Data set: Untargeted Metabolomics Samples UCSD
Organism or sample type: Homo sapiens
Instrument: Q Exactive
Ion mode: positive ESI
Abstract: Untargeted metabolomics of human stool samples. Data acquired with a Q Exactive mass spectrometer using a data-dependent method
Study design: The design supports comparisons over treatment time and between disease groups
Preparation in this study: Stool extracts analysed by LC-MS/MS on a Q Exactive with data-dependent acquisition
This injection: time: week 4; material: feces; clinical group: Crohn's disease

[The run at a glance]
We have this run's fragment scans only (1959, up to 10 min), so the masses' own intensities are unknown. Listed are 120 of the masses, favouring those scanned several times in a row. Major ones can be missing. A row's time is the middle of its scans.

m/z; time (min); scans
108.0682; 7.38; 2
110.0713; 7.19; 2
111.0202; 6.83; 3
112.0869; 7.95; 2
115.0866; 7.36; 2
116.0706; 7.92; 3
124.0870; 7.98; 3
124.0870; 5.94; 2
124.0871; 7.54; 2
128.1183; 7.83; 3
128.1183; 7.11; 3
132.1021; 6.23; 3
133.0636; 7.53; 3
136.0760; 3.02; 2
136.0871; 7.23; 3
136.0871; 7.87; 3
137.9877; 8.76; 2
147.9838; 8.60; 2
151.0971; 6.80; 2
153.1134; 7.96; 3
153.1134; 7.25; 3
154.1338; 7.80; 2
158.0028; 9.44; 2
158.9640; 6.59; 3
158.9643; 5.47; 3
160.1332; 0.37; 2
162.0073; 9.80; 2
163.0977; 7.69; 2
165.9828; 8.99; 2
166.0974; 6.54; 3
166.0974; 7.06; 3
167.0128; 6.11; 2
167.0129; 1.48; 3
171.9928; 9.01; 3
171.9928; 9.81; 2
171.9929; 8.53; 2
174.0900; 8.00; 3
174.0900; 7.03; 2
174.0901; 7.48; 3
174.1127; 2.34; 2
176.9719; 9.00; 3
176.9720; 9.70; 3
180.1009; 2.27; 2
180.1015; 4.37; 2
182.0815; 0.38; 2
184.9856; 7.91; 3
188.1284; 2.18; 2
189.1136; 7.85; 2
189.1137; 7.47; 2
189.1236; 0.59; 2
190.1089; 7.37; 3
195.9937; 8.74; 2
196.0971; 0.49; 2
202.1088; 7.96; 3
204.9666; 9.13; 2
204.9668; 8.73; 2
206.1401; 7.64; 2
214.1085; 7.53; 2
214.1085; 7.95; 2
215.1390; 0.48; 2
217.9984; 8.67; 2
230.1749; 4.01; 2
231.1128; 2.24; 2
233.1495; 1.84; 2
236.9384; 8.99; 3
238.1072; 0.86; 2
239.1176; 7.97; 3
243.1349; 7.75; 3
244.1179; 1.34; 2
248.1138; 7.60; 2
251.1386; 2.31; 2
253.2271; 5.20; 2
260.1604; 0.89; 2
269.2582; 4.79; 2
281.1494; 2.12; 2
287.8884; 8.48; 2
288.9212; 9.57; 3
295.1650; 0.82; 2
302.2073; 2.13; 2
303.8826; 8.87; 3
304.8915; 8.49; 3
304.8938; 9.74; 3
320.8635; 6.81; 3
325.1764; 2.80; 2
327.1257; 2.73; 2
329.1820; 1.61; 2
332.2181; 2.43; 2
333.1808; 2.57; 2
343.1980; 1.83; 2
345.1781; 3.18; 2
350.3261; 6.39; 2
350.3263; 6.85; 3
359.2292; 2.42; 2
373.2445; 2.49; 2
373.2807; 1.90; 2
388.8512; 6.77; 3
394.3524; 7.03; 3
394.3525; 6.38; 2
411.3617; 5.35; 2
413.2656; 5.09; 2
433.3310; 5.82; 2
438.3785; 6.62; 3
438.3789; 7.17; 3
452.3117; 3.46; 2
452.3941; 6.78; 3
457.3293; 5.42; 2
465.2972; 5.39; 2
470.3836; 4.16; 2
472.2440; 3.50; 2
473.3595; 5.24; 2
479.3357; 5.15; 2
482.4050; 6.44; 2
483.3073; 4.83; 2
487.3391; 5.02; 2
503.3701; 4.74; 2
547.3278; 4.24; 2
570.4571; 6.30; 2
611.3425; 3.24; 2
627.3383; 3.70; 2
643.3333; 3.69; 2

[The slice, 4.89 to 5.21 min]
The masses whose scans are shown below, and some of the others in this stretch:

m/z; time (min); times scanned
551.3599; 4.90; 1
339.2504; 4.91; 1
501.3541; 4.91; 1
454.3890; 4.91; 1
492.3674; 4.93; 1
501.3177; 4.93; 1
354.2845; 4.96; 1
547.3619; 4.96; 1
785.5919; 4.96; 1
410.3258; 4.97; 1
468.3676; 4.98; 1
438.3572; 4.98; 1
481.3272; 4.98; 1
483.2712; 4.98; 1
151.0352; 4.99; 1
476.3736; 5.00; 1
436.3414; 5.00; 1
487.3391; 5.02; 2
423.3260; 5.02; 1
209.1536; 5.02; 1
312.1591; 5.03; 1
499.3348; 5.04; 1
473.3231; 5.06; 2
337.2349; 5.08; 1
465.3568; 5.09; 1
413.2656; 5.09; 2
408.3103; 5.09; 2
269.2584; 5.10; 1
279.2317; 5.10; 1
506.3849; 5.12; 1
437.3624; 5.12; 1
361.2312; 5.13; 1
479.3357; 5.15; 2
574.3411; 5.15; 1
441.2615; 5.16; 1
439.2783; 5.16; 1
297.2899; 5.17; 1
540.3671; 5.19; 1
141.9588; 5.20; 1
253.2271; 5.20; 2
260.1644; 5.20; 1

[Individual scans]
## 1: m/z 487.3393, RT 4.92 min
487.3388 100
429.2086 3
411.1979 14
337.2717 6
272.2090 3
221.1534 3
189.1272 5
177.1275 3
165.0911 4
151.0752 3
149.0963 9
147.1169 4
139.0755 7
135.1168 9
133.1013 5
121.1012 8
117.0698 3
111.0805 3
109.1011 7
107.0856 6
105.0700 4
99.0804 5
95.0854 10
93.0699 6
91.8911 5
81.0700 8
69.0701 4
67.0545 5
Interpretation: Low-mass fragments fit 149.0963 C10H13O+, 147.1169 C11H15+, 139.0755 C8H11O2+, 135.1168 C10H15+, 133.1013 C10H13+, 121.1012 C9H13+, 117.0698 C9H9+, 111.0805 C7H11O+, 109.1011 C8H13+, 107.0856 C8H11+, 105.0700 C8H9+, 99.0804 C6H11O+, 95.0854 C7H11+, 93.0699 C7H9+, 81.0700 C6H9+, 69.0701 C5H9+, 67.0545 C5H7+. No formula scored well. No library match.

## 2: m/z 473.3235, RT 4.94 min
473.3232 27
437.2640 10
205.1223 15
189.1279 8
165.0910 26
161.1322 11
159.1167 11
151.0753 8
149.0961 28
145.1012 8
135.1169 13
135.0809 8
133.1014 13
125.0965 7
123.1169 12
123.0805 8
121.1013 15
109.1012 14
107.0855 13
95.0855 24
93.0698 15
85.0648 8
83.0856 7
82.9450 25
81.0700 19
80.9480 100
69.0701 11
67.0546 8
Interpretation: The ion is C27H46NaO5+. Class: Steroids and steroid derivatives. This ion alone may not settle the call.
Fragment ions: 67.0546: C5H7+; 69.0701: C5H9+; 81.0700: C6H9+; 83.0856: C6H11+; 85.0648: C5H9O+; 93.0698: C7H9+; 95.0855: C7H11+; 107.0855: C8H11+; 109.1012: C8H13+; 121.1013: C9H13+; 123.0805: C8H11O+; 123.1169: C9H15+; 125.0965: C8H13O+; 133.1014: C10H13+; 135.0809: C9H11O+; 135.1169: C10H15+; 145.1012: C11H13+; 149.0961: C10H13O+; 151.0753: C9H11O2+; 159.1167: C12H15+; 161.1322: C12H17+; 165.0910: C10H13O2+; 189.1279: C13H17O+; 205.1223: C13H17O2+; 473.3232: C27H46NaO5+ precursor

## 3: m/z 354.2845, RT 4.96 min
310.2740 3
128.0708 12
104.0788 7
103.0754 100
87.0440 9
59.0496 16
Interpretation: C17H40NO6+; most likely C17H36O6 as [M+NH4]+. No structure assigned. Class: Organooxygen compounds.
Possible structures for C17H36O6 [M+NH4]+ (probability): CCCCOCCOCCOCOCCOCCOCCCC, p=0.42; something else, p=0.58
Fragment ions: 59.0496: C3H7O+; 87.0440: C4H7O2+; 103.0754: C5H11O2+

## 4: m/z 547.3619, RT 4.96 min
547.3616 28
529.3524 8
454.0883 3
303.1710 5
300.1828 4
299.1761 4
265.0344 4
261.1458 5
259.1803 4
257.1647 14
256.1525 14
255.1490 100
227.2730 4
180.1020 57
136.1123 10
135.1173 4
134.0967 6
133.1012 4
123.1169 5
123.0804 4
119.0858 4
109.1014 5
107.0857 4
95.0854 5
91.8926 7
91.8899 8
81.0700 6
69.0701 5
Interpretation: Low-mass fragments fit 136.1123 C9H14N+, 134.0967 C9H12N+, 123.1169 C9H15+, 109.1014 C8H13+, 95.0854 C7H11+, 81.0700 C6H9+. No formula scored well. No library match.

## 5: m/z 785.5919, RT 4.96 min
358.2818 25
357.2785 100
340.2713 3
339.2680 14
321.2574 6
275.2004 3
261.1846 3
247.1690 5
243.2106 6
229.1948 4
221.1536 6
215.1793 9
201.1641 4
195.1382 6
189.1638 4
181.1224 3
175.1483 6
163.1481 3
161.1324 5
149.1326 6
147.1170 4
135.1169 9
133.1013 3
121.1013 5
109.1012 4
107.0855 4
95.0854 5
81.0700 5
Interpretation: The ion is C48H81O8+. Class: Steroids and steroid derivatives.
Fragment ions: 81.0700: C6H9+; 95.0854: C7H11+; 109.1012: C8H13+; 121.1013: C9H13+; 135.1169: C10H15+; 147.1170: C11H15+; 149.1326: C11H17+; 161.1324: C12H17+; 175.1483: C13H19+; 189.1638: C14H21+; 195.1382: C12H19O2+; 215.1793: C16H23+; 221.1536: C14H21O2+; 229.1948: C17H25+; 243.2106: C18H27+; 247.1690: C16H23O2+; 321.2574: C24H33+; 339.2680: C24H35O+; 357.2785: C24H37O2+

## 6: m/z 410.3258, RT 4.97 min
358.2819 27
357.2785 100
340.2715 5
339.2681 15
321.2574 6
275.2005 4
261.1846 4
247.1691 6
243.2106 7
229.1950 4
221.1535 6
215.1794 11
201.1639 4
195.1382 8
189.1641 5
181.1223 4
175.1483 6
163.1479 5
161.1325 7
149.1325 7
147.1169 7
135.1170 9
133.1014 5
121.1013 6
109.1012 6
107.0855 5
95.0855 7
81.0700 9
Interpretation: [M+NH4]+, C24H40O4, C12(C)CCC(O)CC1CCC1C2CC(O)C2(C)C(C(C)CCC(=O)O)CCC12, Deoxycholic acid [level 2] The isomer ChenoDeoxyCholic acid (CC(CCC(=O)O)C1CCC2C3C(O)CC4CC(O)CCC4(C)C3CCC12C) fits about as well. Compound class: Lipids and lipid-like molecules > Steroids and steroid derivatives.
Fragment ions: 81.0700: C6H9+; 95.0855: C7H11+; 107.0855: C8H11+; 109.1012: C8H13+; 121.1013: C9H13+; 133.1014: C10H13+; 135.1170: C10H15+; 147.1169: C11H15+; 149.1325: C11H17+; 161.1325: C12H17+; 163.1479: C12H19+; 175.1483: C13H19+; 181.1223: C11H17O2+; 189.1641: C14H21+; 195.1382: C12H19O2+; 201.1639: C15H21+; 215.1794: C16H23+; 221.1535: C14H21O2+ loss of C10H23NO2; 321.2574: C24H33+; 339.2681: C24H35O+; 357.2785: C24H37O2+ loss of 2 H2O + NH3

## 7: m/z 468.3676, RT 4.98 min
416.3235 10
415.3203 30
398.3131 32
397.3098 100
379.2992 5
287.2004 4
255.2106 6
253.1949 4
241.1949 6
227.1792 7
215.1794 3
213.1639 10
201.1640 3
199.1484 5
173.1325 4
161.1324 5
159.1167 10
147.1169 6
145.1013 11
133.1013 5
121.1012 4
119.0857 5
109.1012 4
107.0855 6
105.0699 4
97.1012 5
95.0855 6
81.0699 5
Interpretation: [M+NH4]+ of trihydroxycholestanoic acid (C27H46O5); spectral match. CC(CCCC(C)C1CCC2C3C(O)CC4CC(O)CCC4(C)C3CC(O)C12C)C(=O)O. Compound class: Lipids and lipid-like molecules > Steroids and steroid derivatives.
Fragment ions: 81.0699: C6H9+; 95.0855: C7H11+; 97.1012: C7H13+; 105.0699: C8H9+; 107.0855: C8H11+; 109.1012: C8H13+; 119.0857: C9H11+; 121.1012: C9H13+; 133.1013: C10H13+; 145.1013: C11H13+; 147.1169: C11H15+; 159.1167: C12H15+; 161.1324: C12H17+; 173.1325: C13H17+; 199.1484: C15H19+; 201.1640: C15H21+; 213.1639: C16H21+; 215.1794: C16H23+; 227.1792: C17H23+; 241.1949: C18H25+; 253.1949: C19H25+; 255.2106: C19H27+; 379.2992: C27H39O+; 397.3098: C27H41O2+; 415.3203: C27H43O3+ loss of 2 H2O + NH3

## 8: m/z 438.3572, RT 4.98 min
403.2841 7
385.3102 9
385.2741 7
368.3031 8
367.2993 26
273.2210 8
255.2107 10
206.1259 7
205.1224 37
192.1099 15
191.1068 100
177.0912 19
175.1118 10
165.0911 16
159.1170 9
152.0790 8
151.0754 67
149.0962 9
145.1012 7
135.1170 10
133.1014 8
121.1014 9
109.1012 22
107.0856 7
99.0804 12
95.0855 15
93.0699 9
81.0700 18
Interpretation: C26H48NO4+; most likely C26H44O4 as [M+NH4]+. No structure assigned.
Fragment ions: 81.0700: C6H9+; 93.0699: C7H9+; 95.0855: C7H11+; 99.0804: C6H11O+; 107.0856: C8H11+; 109.1012: C8H13+; 121.1014: C9H13+; 133.1014: C10H13+; 135.1170: C10H15+; 145.1012: C11H13+; 149.0962: C10H13O+; 151.0754: C9H11O2+; 159.1170: C12H15+; 165.0911: C10H13O2+; 175.1118: C12H15O+; 177.0912: C11H13O2+; 191.1068: C12H15O2+; 205.1224: C13H17O2+; 367.2993: C26H39O+; 385.3102: C26H41O2+ loss of 2 H2O + NH3

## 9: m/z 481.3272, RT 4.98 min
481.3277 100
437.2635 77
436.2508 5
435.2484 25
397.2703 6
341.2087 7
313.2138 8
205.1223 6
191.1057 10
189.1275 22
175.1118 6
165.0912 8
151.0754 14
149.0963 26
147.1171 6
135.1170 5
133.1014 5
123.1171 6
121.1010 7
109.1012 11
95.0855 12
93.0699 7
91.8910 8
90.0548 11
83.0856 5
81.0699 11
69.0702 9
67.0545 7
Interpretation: Best ion formula, uncertain: C29H46NaO4+. This ion alone may not settle the call.
Fragment ions: 67.0545: C5H7+; 69.0702: C5H9+; 81.0699: C6H9+; 83.0856: C6H11+; 93.0699: C7H9+; 95.0855: C7H11+; 109.1012: C8H13+; 121.1010: C9H13+; 123.1171: C9H15+; 133.1014: C10H13+; 135.1170: C10H15+; 147.1171: C11H15+; 149.0963: C10H13O+; 151.0754: C9H11O2+; 165.0912: C10H13O2+; 175.1118: C12H15O+; 189.1275: C13H17O+; 191.1057: C12H15O2+; 205.1223: C13H17O2+; 313.2138: C19H30NaO2+ loss of C10H16O2; 341.2087: C20H30NaO3+ loss of C9H16O; 397.2703: C24H38NaO3+ loss of C5H8O; 481.3277: C29H46NaO4+ precursor

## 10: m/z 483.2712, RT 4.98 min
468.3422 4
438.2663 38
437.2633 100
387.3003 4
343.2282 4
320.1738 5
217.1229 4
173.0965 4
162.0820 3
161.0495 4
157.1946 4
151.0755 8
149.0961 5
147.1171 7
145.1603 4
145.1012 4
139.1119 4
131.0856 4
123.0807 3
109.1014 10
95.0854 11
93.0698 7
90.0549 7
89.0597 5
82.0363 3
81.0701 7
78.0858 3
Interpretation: Low-mass fragments fit 151.0755 C9H11O2+, 147.1171 C11H15+, 109.1014 C8H13+, 95.0854 C7H11+, 93.0698 C7H9+, 90.0549 C3H8NO2+, 81.0701 C6H9+. No formula scored well. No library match.

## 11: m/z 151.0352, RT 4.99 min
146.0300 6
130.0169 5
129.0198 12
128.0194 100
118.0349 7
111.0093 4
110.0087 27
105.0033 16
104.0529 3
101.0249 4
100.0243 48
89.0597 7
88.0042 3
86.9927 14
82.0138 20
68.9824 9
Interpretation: Likely magnesium adduct ion: MgC5H7N2O2+.

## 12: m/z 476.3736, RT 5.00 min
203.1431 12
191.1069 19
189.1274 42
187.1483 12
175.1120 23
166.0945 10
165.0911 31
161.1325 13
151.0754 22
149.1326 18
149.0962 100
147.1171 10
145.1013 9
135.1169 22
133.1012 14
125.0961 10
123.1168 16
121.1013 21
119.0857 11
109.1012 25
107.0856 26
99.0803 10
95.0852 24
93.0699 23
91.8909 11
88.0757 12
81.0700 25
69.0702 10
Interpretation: The ion is C29H50NO4+. Class: Prenol lipids.
Fragment ions: 69.0702: C5H9+; 81.0700: C6H9+; 93.0699: C7H9+; 95.0852: C7H11+; 99.0803: C6H11O+; 107.0856: C8H11+; 109.1012: C8H13+; 119.0857: C9H11+; 121.1013: C9H13+; 123.1168: C9H15+; 125.0961: C8H13O+; 133.1012: C10H13+; 135.1169: C10H15+; 145.1013: C11H13+; 147.1171: C11H15+; 149.0962: C10H13O+; 149.1326: C11H17+; 151.0754: C9H11O2+; 161.1325: C12H17+; 165.0911: C10H13O2+; 175.1120: C12H15O+; 187.1483: C14H19+; 189.1274: C13H17O+; 191.1069: C12H15O2+; 203.1431: C14H19O+

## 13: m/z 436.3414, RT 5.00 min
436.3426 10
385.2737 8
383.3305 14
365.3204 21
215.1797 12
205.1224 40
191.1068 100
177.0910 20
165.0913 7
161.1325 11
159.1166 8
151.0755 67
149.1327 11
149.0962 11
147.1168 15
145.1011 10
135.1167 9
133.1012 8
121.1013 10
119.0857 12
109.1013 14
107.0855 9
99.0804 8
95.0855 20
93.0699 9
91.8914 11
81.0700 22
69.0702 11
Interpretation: Best ion formula, uncertain: C26H46NO4+. A better scan would help confirm this.
Fragment ions: 69.0702: C5H9+; 81.0700: C6H9+; 93.0699: C7H9+; 95.0855: C7H11+; 99.0804: C6H11O+; 107.0855: C8H11+; 109.1013: C8H13+; 119.0857: C9H11+; 121.1013: C9H13+; 133.1012: C10H13+; 135.1167: C10H15+; 145.1011: C11H13+; 147.1168: C11H15+; 149.0962: C10H13O+; 149.1327: C11H17+; 151.0755: C9H11O2+; 159.1166: C12H15+; 161.1325: C12H17+; 165.0913: C10H13O2+; 177.0910: C11H13O2+; 191.1068: C12H15O2+; 205.1224: C13H17O2+; 215.1797: C16H23+; 436.3426: C26H46NO4+ precursor

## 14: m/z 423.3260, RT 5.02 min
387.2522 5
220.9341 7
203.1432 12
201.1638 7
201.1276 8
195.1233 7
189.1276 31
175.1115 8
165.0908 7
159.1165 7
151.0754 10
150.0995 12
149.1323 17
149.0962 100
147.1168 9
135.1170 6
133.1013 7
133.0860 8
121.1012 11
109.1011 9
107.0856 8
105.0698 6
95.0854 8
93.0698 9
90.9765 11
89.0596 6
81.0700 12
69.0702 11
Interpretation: The ion is C29H43O2+. Class: Prenol lipids.
Fragment ions: 69.0702: C5H9+; 81.0700: C6H9+; 93.0698: C7H9+; 95.0854: C7H11+; 105.0698: C8H9+; 107.0856: C8H11+; 109.1011: C8H13+; 121.1012: C9H13+; 133.1013: C10H13+; 135.1170: C10H15+; 147.1168: C11H15+; 149.0962: C10H13O+; 149.1323: C11H17+; 151.0754: C9H11O2+; 159.1165: C12H15+; 165.0908: C10H13O2+; 175.1115: C12H15O+; 189.1276: C13H17O+; 201.1276: C14H17O+; 201.1638: C15H21+; 203.1432: C14H19O+

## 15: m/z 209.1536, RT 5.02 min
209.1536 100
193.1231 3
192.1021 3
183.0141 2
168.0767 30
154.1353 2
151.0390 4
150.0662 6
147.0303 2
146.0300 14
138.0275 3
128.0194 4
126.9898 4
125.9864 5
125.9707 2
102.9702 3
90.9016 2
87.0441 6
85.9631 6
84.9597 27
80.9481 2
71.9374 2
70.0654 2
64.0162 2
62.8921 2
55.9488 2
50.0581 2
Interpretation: Low-mass fragments fit 87.0441 C4H7O2+. No formula scored well. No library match.

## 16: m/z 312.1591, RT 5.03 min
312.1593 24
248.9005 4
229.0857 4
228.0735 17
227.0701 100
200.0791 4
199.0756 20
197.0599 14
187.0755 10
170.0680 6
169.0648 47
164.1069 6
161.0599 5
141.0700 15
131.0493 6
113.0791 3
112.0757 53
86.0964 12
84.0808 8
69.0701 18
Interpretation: [M+H]+ of C19H21NO3, probably Piperettine, O=C(C=CC=CC=Cc1ccc2c(c1)OCO2)N1CCCCC1. Class: Benzodioxoles.
Possible structures for C19H21NO3 [M+H]+ (probability): Piperettine, O=C(C=CC=CC=Cc1ccc2c(c1)OCO2)N1CCCCC1, p=0.72; something else, p=0.28
Fragment ions: 69.0701: C5H9+; 84.0808: C5H10N+ tetrahydropyridinium (piperidine type); 86.0964: C5H12N+; 112.0757: C6H10NO+; 131.0493: C9H7O+ loss of C10H15NO2; 141.0700: C11H9+ loss of C8H13NO3; 161.0599: C10H9O2+ loss of C9H13NO; 164.1069: C10H14NO+ loss of C9H8O2; 169.0648: C12H9O+ loss of C7H13NO2; 187.0755: C12H11O2+ loss of C7H11NO; 197.0599: C13H9O2+ loss of C6H13NO; 199.0756: C13H11O2+ loss of C6H11NO; 227.0701: C14H11O3+ loss of C5H11N; 229.0857: C14H13O3+ loss of C5H9N; 312.1593: C19H22NO3+ precursor

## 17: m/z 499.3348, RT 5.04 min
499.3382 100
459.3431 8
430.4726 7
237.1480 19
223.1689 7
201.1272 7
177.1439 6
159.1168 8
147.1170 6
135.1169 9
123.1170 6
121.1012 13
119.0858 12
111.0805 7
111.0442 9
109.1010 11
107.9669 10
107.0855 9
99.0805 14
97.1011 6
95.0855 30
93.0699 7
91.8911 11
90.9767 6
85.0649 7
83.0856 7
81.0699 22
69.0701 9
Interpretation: Low-mass fragments fit 159.1168 C12H15+, 147.1170 C11H15+, 135.1169 C10H15+, 123.1170 C9H15+, 121.1012 C9H13+, 119.0858 C9H11+, 111.0805 C7H11O+, 111.0442 C6H7O2+, 109.1010 C8H13+, 107.0855 C8H11+, 99.0805 C6H11O+, 97.1011 C7H13+, 95.0855 C7H11+, 93.0699 C7H9+, 85.0649 C5H9O+, 83.0856 C6H11+, 81.0699 C6H9+, 69.0701 C5H9+. No formula scored well. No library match.

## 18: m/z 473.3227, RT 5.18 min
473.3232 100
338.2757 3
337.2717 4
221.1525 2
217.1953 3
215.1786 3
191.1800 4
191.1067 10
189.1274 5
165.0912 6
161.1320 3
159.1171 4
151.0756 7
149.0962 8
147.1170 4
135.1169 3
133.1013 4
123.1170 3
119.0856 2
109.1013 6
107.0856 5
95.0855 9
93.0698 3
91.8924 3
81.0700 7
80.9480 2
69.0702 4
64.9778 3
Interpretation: This mass peaks at the same time as that of scan 7, and together they fit one molecule, C27H46O5, as [M+NH4]+ there and [M+Na]+ here. The ion is then C27H46NaO5+.
Fragment ions: 69.0702: C5H9+; 81.0700: C6H9+; 93.0698: C7H9+; 95.0855: C7H11+; 107.0856: C8H11+; 109.1013: C8H13+; 119.0856: C9H11+; 123.1170: C9H15+; 133.1013: C10H13+; 135.1169: C10H15+; 147.1170: C11H15+; 149.0962: C10H13O+; 151.0756: C9H11O2+; 159.1171: C12H15+; 161.1320: C12H17+; 165.0912: C10H13O2+; 189.1274: C13H17O+; 191.1067: C12H15O2+; 191.1800: C14H23+; 215.1786: C16H23+; 217.1953: C16H25+; 337.2717: C19H38NaO3+ loss of C8H8O2; 473.3232: C27H46NaO5+ precursor

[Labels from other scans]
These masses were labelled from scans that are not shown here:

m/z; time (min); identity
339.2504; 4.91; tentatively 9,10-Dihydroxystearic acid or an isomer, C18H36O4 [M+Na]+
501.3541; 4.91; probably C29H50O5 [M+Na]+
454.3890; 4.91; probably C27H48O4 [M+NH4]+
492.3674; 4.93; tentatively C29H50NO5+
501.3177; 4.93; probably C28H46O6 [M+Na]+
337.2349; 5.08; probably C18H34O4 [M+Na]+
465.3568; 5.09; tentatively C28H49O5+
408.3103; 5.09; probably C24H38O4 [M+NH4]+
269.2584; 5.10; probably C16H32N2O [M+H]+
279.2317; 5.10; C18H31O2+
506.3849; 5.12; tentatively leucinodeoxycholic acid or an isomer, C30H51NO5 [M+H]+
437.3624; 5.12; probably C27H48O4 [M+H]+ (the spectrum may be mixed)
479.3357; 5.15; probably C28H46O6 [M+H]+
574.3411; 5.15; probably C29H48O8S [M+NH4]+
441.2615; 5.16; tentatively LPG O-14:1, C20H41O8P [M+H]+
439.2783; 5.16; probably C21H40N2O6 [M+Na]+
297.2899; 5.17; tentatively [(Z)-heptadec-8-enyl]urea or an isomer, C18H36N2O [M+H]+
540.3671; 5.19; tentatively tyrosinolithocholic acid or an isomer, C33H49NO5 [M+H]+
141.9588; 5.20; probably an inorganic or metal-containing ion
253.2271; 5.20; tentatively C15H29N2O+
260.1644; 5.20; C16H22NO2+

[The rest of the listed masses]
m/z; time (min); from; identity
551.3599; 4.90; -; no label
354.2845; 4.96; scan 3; probably C17H36O6 [M+NH4]+
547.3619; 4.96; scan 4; no label
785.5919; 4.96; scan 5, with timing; probably [2M+H]+ of the molecule that gives 410.3258 (putatively Deoxycholic acid or an isomer)
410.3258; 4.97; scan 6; putatively Deoxycholic acid or an isomer, C24H40O4 [M+NH4]+
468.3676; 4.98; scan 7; putatively trihydroxycholestanoic acid, C27H46O5 [M+NH4]+
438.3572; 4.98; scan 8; probably C26H44O4 [M+NH4]+
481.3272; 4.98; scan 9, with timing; tentatively C29H46NaO4+, though it may just be [M+2Na-H]+ of the molecule that gives 454.3890 (C27H48O4)
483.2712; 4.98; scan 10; no label
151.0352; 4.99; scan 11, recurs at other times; probably a magnesium adduct ion (perhaps background, or a peak's tail)
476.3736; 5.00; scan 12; C29H50NO4+
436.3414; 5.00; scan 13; tentatively C26H46NO4+
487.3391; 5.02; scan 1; no label
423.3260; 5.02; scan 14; C29H43O2+
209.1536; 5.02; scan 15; no label
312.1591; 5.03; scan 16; likely Piperettine, C19H21NO3 [M+H]+
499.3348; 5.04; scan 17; no label
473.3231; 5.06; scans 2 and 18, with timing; probably [M+Na]+ of the molecule that gives 468.3676 (putatively trihydroxycholestanoic acid)
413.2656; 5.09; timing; probably [M+Na]+ of the molecule that gives 408.3103 (C24H38O4)
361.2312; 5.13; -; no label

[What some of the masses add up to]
- At 4.97 min, 2 masses probably come from one molecule, putatively Deoxycholic acid or an isomer (C24H40O4): 410.3258 [M+NH4]+ and 785.5919 [2M+H]+.
- At 4.98 min, 2 masses probably come from one molecule, putatively trihydroxycholestanoic acid (C27H46O5): 468.3676 [M+NH4]+ and 473.3231 [M+Na]+.
- At 5.09 min, 2 masses probably come from one molecule, C24H38O4: 408.3103 [M+NH4]+ and 413.2656 [M+Na]+.